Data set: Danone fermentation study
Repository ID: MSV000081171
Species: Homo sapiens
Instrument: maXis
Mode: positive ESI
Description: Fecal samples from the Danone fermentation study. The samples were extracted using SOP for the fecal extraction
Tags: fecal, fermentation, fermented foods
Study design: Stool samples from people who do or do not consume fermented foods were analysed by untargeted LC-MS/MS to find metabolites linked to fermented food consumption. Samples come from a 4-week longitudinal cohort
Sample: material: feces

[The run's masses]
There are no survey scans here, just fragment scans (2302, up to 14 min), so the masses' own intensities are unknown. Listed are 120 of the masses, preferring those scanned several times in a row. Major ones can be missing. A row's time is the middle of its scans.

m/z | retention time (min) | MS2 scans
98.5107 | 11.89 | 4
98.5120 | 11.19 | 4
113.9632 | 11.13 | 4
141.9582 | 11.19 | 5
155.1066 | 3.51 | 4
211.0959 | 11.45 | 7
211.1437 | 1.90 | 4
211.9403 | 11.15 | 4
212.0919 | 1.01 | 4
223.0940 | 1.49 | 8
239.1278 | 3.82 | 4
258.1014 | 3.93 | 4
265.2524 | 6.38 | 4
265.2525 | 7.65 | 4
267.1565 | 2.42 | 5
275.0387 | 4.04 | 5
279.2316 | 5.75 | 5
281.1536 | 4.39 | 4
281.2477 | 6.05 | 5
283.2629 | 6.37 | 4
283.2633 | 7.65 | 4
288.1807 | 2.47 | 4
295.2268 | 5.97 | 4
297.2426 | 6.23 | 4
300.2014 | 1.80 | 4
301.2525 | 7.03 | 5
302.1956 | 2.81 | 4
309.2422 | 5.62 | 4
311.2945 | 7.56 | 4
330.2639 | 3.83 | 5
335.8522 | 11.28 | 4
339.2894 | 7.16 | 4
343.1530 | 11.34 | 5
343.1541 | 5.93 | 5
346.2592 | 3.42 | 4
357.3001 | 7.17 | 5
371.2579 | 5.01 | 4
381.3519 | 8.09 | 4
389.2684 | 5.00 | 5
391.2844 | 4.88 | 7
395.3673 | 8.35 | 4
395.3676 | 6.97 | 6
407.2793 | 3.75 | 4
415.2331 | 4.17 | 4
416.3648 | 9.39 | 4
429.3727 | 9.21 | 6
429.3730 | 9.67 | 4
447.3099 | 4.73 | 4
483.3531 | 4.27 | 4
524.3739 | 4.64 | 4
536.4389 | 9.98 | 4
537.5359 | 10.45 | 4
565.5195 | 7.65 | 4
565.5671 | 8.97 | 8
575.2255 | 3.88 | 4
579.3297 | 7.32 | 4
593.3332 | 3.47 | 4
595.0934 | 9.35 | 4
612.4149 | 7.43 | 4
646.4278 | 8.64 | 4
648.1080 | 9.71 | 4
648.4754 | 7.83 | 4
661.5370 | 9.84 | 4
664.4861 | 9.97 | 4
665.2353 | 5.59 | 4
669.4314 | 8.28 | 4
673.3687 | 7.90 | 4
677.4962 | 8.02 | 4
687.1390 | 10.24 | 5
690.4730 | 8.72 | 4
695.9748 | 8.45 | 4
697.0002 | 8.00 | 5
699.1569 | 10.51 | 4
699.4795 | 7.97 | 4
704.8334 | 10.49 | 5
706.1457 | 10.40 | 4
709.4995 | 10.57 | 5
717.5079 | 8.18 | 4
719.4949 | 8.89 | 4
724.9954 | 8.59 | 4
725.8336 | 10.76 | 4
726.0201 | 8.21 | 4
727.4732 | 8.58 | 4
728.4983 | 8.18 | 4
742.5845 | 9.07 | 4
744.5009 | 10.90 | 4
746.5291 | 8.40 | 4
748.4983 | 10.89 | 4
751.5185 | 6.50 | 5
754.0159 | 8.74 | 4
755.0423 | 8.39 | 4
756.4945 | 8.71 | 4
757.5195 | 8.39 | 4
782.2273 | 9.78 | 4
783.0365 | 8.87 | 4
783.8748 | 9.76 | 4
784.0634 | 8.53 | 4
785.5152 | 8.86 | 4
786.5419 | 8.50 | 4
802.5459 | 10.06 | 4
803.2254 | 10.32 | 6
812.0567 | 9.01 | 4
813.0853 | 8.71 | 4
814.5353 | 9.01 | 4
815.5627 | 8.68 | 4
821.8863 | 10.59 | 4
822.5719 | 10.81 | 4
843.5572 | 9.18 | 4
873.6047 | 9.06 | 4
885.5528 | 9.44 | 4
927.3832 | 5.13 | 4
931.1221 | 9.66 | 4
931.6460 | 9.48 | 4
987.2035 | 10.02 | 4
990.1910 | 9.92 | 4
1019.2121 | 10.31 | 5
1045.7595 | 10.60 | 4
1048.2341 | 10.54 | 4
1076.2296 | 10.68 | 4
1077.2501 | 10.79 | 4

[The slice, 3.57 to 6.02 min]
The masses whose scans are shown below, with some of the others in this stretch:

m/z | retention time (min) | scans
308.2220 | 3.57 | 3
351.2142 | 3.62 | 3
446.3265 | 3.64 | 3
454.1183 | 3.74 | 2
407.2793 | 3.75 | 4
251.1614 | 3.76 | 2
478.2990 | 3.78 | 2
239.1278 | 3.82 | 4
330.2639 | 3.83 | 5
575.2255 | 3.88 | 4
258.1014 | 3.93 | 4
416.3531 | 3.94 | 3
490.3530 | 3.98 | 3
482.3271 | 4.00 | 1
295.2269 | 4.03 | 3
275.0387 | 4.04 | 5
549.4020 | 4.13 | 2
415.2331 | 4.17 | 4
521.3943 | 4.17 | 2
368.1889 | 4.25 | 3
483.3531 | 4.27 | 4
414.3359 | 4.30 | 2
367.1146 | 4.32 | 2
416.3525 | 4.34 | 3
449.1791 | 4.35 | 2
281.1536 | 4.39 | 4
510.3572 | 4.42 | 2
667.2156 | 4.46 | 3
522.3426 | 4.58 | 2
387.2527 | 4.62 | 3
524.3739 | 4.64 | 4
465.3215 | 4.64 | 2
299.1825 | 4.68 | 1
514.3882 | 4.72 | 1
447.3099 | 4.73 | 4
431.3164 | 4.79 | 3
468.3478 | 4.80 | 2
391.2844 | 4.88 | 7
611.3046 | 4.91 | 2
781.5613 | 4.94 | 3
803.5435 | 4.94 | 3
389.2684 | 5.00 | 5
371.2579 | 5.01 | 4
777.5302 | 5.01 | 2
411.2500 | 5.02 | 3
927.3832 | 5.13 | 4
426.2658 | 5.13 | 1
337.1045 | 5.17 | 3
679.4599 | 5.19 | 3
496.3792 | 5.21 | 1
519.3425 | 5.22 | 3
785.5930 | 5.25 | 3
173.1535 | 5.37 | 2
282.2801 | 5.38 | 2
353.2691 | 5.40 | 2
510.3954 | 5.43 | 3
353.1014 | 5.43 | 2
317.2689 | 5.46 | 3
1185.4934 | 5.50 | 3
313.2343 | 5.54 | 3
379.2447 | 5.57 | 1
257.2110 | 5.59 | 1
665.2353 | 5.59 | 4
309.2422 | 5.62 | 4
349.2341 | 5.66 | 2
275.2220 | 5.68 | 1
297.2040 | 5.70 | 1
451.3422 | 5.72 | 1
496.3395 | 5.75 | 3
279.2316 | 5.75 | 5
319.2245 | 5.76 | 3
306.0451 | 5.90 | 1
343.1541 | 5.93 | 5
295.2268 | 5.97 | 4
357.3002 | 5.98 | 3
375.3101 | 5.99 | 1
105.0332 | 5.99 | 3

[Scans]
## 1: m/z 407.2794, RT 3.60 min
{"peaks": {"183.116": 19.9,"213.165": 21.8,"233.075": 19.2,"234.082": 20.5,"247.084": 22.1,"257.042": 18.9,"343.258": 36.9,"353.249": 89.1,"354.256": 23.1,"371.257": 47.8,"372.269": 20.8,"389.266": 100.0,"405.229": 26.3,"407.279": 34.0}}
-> C24H39O5+; most likely C24H38O5 as [M+H]+. No structure assigned.

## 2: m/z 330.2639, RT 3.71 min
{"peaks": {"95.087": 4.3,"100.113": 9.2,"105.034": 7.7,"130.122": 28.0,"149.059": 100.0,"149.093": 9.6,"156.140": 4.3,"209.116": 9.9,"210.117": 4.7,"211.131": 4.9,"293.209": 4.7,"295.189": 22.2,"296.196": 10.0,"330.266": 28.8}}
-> Ion formula probably C18H36NO4+.
Fragment ions:
330.266 C18H36NO4+ (precursor)
149.059 C9H9O2+
130.122 C7H16NO+
105.034 C7H5O+

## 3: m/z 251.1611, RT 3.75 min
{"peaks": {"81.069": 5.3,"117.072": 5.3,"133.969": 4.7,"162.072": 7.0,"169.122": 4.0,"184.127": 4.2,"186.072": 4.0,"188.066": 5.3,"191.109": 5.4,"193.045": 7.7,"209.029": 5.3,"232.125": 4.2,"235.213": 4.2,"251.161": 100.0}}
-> Ion formula probably C13H24NaO3+. A better scan would help confirm this.

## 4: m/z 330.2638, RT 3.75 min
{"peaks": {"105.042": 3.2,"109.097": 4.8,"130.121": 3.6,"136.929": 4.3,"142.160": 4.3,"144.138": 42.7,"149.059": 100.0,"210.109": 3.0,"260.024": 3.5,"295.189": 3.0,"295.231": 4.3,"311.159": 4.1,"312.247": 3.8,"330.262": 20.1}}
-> C18H36NO4+; most likely C18H35NO4 as [M+H]+. No structure assigned. A better scan would help confirm this.
Fragment ions:
330.262 C18H36NO4+ (precursor)
149.059 C9H9O2+
144.138 C8H18NO+

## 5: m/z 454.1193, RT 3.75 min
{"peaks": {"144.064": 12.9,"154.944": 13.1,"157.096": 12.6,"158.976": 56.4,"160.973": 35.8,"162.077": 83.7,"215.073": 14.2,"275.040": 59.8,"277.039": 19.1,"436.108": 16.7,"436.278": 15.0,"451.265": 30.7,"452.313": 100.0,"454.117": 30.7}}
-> Losses from the precursor: H2O to 436.108. No confident formula. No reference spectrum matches.

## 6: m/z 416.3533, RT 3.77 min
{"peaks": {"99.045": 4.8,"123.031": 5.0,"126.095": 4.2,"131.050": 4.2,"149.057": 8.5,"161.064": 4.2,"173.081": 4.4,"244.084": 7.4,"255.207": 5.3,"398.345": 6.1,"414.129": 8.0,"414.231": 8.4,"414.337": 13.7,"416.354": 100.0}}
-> Ion formula probably C27H46NO2+.

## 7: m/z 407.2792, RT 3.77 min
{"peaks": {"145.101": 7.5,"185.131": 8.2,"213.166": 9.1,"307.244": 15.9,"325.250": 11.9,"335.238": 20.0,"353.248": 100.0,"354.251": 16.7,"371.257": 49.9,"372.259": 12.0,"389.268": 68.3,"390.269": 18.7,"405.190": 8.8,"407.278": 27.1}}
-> Composition C24H39O5+; not identified further. Likely class: Steroids and steroid derivatives. A better scan would help confirm this.
Chance of each structure:
7% 3-alpha-7-beta-12-keto, CC(CCC(=O)O)C1CCC2C3C(O)CC4CC(O)CCC4(C)C3CC(=O)C12C as [M+H]+
7% 3alpha,12beta-Dihydroxy-11-oxo-5beta-cholan-24-oic Acid, CC(CCC(=O)O)C1CCC2C3CCC4CC(O)CCC4(C)C3C(=O)C(O)C12C as [M+H]+
3% CC(CCC(=O)O)C1CCC2C3C(O)C(O)C4CC(O)CCC4(C)C3CC(O)C12C as [M+H-H2O]+
3% 7-Ketodeoxycholic acid, CC(CCC(=O)O)C1CCC2C3C(=O)CC4CC(O)CCC4(C)C3CC(O)C12C as [M+H]+
80% not listed
Fragment ions:
407.278 C24H39O5+ (precursor)
389.268 C24H37O4+ loss of H2O
371.257 C24H35O3+ loss of 2 H2O
353.248 C24H33O2+ loss of 3 H2O
335.238 C24H31O+
325.250 C23H33O+
185.131 C14H17+
145.101 C11H13+

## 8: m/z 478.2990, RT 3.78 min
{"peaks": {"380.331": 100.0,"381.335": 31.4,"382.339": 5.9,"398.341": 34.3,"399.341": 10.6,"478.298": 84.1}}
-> Ion formula probably C27H44NO4S+. Likely class: Steroids and steroid derivatives.
Fragment ions:
478.298 C27H44NO4S+ (precursor)
398.341 C27H44NO+ loss of SO3
380.331 C27H42N+ loss of H2O4S

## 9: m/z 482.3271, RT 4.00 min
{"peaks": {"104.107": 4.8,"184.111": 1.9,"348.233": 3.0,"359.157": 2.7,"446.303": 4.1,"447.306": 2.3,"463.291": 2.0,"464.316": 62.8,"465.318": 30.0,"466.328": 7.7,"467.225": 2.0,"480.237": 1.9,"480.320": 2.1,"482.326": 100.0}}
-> Losses from the precursor: H2O to 464.316. Low-mass fragments fit 104.107 C5H14NO+. No confident formula. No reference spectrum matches.

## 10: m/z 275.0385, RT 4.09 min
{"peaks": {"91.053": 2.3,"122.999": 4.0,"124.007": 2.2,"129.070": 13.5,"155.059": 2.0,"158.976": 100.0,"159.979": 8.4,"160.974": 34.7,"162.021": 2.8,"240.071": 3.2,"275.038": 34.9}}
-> Ion formula probably C16H13Cl2+.
Fragment ions:
275.038 C16H13Cl2+ (precursor)
158.976 C7H5Cl2+
129.070 C10H9+
122.999 C7H4Cl+

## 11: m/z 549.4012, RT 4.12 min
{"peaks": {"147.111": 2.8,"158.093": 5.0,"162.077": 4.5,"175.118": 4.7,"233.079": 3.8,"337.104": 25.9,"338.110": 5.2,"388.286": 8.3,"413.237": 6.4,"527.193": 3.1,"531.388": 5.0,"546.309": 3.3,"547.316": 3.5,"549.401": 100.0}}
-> Losses from the precursor: H2O to 531.388. No confident formula. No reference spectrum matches.

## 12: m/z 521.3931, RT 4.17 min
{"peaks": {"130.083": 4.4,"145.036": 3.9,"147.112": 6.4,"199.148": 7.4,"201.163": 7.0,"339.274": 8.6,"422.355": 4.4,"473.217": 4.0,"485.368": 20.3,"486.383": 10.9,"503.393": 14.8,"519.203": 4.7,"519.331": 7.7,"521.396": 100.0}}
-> Ion formula probably C30H53N2O5+. A better scan would help confirm this.

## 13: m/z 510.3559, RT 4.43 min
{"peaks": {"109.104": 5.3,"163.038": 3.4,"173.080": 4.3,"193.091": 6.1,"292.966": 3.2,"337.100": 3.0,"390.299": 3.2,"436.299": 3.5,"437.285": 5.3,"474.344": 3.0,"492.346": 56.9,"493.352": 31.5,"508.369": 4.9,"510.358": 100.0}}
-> Ion formula probably C32H48NO4+. A better scan would help confirm this.
Fragment ions:
510.358 C32H48NO4+ (precursor)
493.352 C32H47NO3+•
492.346 C32H46NO3+ loss of H2O
390.299 C24H40NO3+
173.080 C8H13O4+
163.038 C9H7O3+

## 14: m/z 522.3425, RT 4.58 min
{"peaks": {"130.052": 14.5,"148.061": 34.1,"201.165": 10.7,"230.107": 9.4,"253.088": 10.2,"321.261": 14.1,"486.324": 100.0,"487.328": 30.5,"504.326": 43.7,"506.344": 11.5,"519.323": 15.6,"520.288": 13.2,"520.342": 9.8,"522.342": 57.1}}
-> Composition C29H48NO7+; not identified further.

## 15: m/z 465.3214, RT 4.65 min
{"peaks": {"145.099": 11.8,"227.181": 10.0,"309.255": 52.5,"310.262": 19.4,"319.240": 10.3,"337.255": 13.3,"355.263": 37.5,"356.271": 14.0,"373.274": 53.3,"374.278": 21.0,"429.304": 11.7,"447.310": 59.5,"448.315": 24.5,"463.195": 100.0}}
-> C27H45O6+; most likely C27H44O6 as [M+H]+. No structure assigned.

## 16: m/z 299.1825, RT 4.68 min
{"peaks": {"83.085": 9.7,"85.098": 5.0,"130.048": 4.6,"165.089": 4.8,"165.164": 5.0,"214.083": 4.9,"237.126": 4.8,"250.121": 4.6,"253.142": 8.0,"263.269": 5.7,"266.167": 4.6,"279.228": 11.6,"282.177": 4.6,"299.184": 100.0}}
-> Low-mass fragments fit 83.085 C6H11+. No confident formula. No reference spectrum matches.

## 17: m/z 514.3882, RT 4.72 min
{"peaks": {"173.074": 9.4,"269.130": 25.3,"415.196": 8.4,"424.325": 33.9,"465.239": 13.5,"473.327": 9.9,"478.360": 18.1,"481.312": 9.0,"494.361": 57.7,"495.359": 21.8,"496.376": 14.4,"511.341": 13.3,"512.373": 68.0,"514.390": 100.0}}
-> Ion formula probably C32H52NO4+.

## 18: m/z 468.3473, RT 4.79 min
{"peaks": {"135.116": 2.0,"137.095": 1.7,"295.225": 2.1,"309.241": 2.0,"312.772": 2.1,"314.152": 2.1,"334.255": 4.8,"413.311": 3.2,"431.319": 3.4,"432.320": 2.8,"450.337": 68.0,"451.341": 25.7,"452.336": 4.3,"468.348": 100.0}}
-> Ion formula probably C30H46NO3+.
Fragment ions:
468.348 C30H46NO3+ (precursor)
450.337 C30H44NO2+ loss of H2O

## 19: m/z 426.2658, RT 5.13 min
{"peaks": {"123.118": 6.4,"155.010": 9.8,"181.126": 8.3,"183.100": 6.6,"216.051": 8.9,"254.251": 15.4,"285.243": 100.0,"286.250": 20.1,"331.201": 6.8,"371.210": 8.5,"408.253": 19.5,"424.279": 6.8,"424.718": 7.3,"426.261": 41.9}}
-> Ion formula probably C26H36NO4+. A better scan would help confirm this.
Fragment ions:
426.261 C26H36NO4+ (precursor)
408.253 C26H34NO3+ loss of H2O
285.243 C20H31N+•

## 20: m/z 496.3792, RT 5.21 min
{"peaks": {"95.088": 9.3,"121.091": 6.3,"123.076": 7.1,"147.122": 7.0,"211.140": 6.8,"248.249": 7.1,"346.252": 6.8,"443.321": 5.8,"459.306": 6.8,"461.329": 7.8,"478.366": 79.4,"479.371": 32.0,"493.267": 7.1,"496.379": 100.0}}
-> Ion formula probably C32H50NO3+.
Fragment ions:
496.379 C32H50NO3+ (precursor)
478.366 C32H48NO2+ loss of H2O

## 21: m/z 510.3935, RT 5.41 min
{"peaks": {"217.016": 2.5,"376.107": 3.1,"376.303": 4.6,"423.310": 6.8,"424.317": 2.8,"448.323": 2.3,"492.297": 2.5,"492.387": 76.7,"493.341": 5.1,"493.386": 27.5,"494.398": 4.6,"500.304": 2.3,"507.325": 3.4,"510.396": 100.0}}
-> Ion formula probably C33H52NO3+. A better scan would help confirm this.

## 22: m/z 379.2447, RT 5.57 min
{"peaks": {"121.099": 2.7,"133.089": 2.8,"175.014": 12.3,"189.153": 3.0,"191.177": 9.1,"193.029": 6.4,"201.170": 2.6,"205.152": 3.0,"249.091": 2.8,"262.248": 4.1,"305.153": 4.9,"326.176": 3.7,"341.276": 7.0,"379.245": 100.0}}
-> Ion formula probably C20H36NaO5+.

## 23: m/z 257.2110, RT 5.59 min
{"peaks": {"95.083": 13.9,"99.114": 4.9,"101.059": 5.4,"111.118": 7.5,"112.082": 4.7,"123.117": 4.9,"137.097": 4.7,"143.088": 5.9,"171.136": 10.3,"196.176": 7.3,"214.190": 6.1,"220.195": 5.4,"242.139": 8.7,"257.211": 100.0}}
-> Ion formula probably C15H29O3+. A better scan would help confirm this.

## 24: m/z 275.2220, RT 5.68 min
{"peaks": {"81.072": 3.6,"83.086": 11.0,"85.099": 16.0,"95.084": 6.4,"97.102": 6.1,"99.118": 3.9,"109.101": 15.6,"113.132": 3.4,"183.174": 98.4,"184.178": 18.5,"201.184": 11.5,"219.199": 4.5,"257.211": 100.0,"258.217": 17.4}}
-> Lipid MG 12:0 (C15H30O4, [M+H]+); chains and positions are not fixed.
Fragment ions:
257.211 C15H29O3+ loss of H2O
201.184 C12H25O2+ loss of C3H6O2
183.174 C12H23O+ loss of C3H8O3
109.101 C8H13+
97.102 C7H13+
83.086 C6H11+

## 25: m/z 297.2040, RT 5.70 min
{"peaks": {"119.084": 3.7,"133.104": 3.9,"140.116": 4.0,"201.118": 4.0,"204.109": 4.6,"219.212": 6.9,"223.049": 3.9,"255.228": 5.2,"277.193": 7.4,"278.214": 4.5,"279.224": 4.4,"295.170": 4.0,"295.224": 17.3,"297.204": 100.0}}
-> Elutes with scan 24, and the two masses fit one molecule, C15H30O4, as [M+H]+ there and [M+Na]+ here. The ion is then C15H30NaO4+.

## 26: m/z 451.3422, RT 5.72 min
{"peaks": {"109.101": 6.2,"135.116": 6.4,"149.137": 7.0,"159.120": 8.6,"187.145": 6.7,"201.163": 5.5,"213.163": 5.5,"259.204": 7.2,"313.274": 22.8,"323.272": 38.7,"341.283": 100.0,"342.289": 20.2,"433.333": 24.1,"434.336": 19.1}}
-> C27H47O5+; most likely C27H46O5 as [M+H]+. No structure assigned. Likely class: Steroids and steroid derivatives.
Chance of each structure for C27H46O5 [M+H]+:
14% CC(CCC(=O)OCC(O)CO)C1CCC2C3CCC4CC(O)CCC4(C)C3CCC12C (in silico)
4% CC(CCC(=O)OCC(O)CO)C1CCC2C3C(O)CC4CCCCC4(C)C3CCC12C (in silico)
82% not listed
Fragment ions:
434.336 C27H46O4+•
341.283 C24H37O+
323.272 C24H35+
313.274 C19H37O3+
259.204 C18H27O+
213.163 C16H21+
201.163 C15H21+
135.116 C10H15+
109.101 C8H13+

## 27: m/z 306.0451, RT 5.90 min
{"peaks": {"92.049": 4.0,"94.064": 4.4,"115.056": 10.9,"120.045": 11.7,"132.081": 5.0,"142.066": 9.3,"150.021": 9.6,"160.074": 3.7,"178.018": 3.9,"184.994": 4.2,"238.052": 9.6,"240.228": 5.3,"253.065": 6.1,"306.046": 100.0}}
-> Low-mass fragments fit 92.049 C6H6N+. No confident formula. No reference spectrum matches.

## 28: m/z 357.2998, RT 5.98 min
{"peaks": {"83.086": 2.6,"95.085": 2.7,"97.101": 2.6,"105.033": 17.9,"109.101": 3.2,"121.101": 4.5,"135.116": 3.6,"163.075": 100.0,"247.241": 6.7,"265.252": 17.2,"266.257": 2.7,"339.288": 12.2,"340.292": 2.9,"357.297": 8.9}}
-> Composition C21H41O4+; not identified further.

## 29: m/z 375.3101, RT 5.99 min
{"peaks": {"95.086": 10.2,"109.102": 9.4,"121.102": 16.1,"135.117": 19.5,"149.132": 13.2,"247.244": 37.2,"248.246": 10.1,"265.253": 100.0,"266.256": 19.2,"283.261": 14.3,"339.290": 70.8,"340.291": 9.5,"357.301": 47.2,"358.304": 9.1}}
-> Likely the lipid MG 18:0;O (C21H42O5, [M+H]+).
Fragment ions:
357.301 C21H41O4+ loss of H2O
339.290 C21H39O3+ loss of 2 H2O
283.261 C18H35O2+ loss of C3H8O3
265.253 C18H33O+
149.132 C11H17+
135.117 C10H15+
121.102 C9H13+
95.086 C7H11+

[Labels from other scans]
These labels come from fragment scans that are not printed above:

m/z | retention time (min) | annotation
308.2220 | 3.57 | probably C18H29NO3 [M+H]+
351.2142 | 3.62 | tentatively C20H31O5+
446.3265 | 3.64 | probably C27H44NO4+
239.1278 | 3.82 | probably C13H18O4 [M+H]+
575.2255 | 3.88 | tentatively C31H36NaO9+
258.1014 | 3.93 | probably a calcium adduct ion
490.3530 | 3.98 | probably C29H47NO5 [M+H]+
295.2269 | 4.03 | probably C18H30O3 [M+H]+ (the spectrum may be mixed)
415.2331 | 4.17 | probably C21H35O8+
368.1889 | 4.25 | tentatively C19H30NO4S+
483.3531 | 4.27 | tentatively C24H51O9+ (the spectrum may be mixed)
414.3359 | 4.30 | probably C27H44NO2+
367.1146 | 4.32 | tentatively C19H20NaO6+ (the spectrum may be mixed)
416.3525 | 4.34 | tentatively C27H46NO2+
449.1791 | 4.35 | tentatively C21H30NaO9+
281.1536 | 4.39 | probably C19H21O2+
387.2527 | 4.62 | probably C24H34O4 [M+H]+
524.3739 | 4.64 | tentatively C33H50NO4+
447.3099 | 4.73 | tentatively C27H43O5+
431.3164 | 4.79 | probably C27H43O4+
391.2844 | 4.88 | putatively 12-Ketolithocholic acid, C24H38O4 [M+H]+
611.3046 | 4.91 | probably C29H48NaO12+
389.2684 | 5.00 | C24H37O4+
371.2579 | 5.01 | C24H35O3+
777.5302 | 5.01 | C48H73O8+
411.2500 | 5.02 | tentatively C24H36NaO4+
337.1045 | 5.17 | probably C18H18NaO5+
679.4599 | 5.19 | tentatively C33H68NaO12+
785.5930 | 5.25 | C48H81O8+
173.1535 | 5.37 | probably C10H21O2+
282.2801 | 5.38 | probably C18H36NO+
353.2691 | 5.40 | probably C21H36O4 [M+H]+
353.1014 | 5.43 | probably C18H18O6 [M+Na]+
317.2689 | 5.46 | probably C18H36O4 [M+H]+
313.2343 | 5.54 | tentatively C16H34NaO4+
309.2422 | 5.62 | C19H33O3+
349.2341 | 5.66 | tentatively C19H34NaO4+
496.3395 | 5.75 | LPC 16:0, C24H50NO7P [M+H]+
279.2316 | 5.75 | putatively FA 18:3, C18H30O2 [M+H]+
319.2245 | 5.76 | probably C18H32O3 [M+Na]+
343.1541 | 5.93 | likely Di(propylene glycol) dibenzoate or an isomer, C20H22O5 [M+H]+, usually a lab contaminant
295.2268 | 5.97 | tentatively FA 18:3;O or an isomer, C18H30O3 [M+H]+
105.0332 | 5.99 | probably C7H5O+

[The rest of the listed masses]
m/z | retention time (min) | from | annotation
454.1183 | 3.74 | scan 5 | no label
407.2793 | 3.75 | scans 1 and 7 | probably C24H38O5 [M+H]+
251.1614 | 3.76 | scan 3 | tentatively C13H24NaO3+
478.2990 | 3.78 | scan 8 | tentatively C27H44NO4S+
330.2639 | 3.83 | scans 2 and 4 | probably C18H35NO4 [M+H]+
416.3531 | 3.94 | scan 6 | tentatively C27H46NO2+
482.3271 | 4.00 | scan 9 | no label
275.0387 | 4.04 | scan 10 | tentatively C16H13Cl2+
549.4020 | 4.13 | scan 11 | no label
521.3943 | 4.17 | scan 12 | tentatively C30H53N2O5+
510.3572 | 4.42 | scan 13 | tentatively C32H48NO4+
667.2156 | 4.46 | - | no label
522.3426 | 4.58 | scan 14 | probably C29H48NO7+
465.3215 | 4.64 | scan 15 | probably C27H44O6 [M+H]+
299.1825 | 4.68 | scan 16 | no label
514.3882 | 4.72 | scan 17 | tentatively C32H52NO4+
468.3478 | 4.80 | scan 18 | tentatively C30H46NO3+
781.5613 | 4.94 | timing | probably [2M+H]+ of the molecule that gives 391.2844 (putatively 12-Ketolithocholic acid)
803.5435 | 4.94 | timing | probably [2M+Na]+ of the molecule that gives 391.2844 (putatively 12-Ketolithocholic acid)
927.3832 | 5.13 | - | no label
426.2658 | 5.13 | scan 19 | tentatively C26H36NO4+
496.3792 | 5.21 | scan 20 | tentatively C32H50NO3+
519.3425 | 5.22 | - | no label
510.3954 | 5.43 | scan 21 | tentatively C33H52NO3+
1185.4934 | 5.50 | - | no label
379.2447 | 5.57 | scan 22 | tentatively C20H36NaO5+
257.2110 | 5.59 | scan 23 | tentatively C15H29O3+
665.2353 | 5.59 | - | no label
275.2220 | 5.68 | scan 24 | MG 12:0, C15H30O4 [M+H]+
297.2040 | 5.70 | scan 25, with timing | probably [M+Na]+ of the molecule that gives 275.2220 (MG 12:0)
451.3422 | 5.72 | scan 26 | probably C27H46O5 [M+H]+
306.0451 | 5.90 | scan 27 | no label
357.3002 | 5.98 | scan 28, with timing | probably [M+H-H2O]+ of the molecule that gives 375.3101 (likely MG 18:0;O)
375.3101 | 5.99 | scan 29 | likely MG 18:0;O, C21H42O5 [M+H]+

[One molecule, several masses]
- At 4.88 min, 3 masses probably come from one molecule, putatively 12-Ketolithocholic acid (C24H38O4): 391.2844 [M+H]+, 781.5613 [2M+H]+ and 803.5435 [2M+Na]+.
- At 5.68 min, 2 masses probably come from one molecule, MG 12:0 (C15H30O4): 275.2220 [M+H]+ and 297.2040 [M+Na]+.
- At 5.99 min, 2 masses probably come from one molecule, likely MG 18:0;O (C21H42O5): 375.3101 [M+H]+ and 357.3002 [M+H-H2O]+.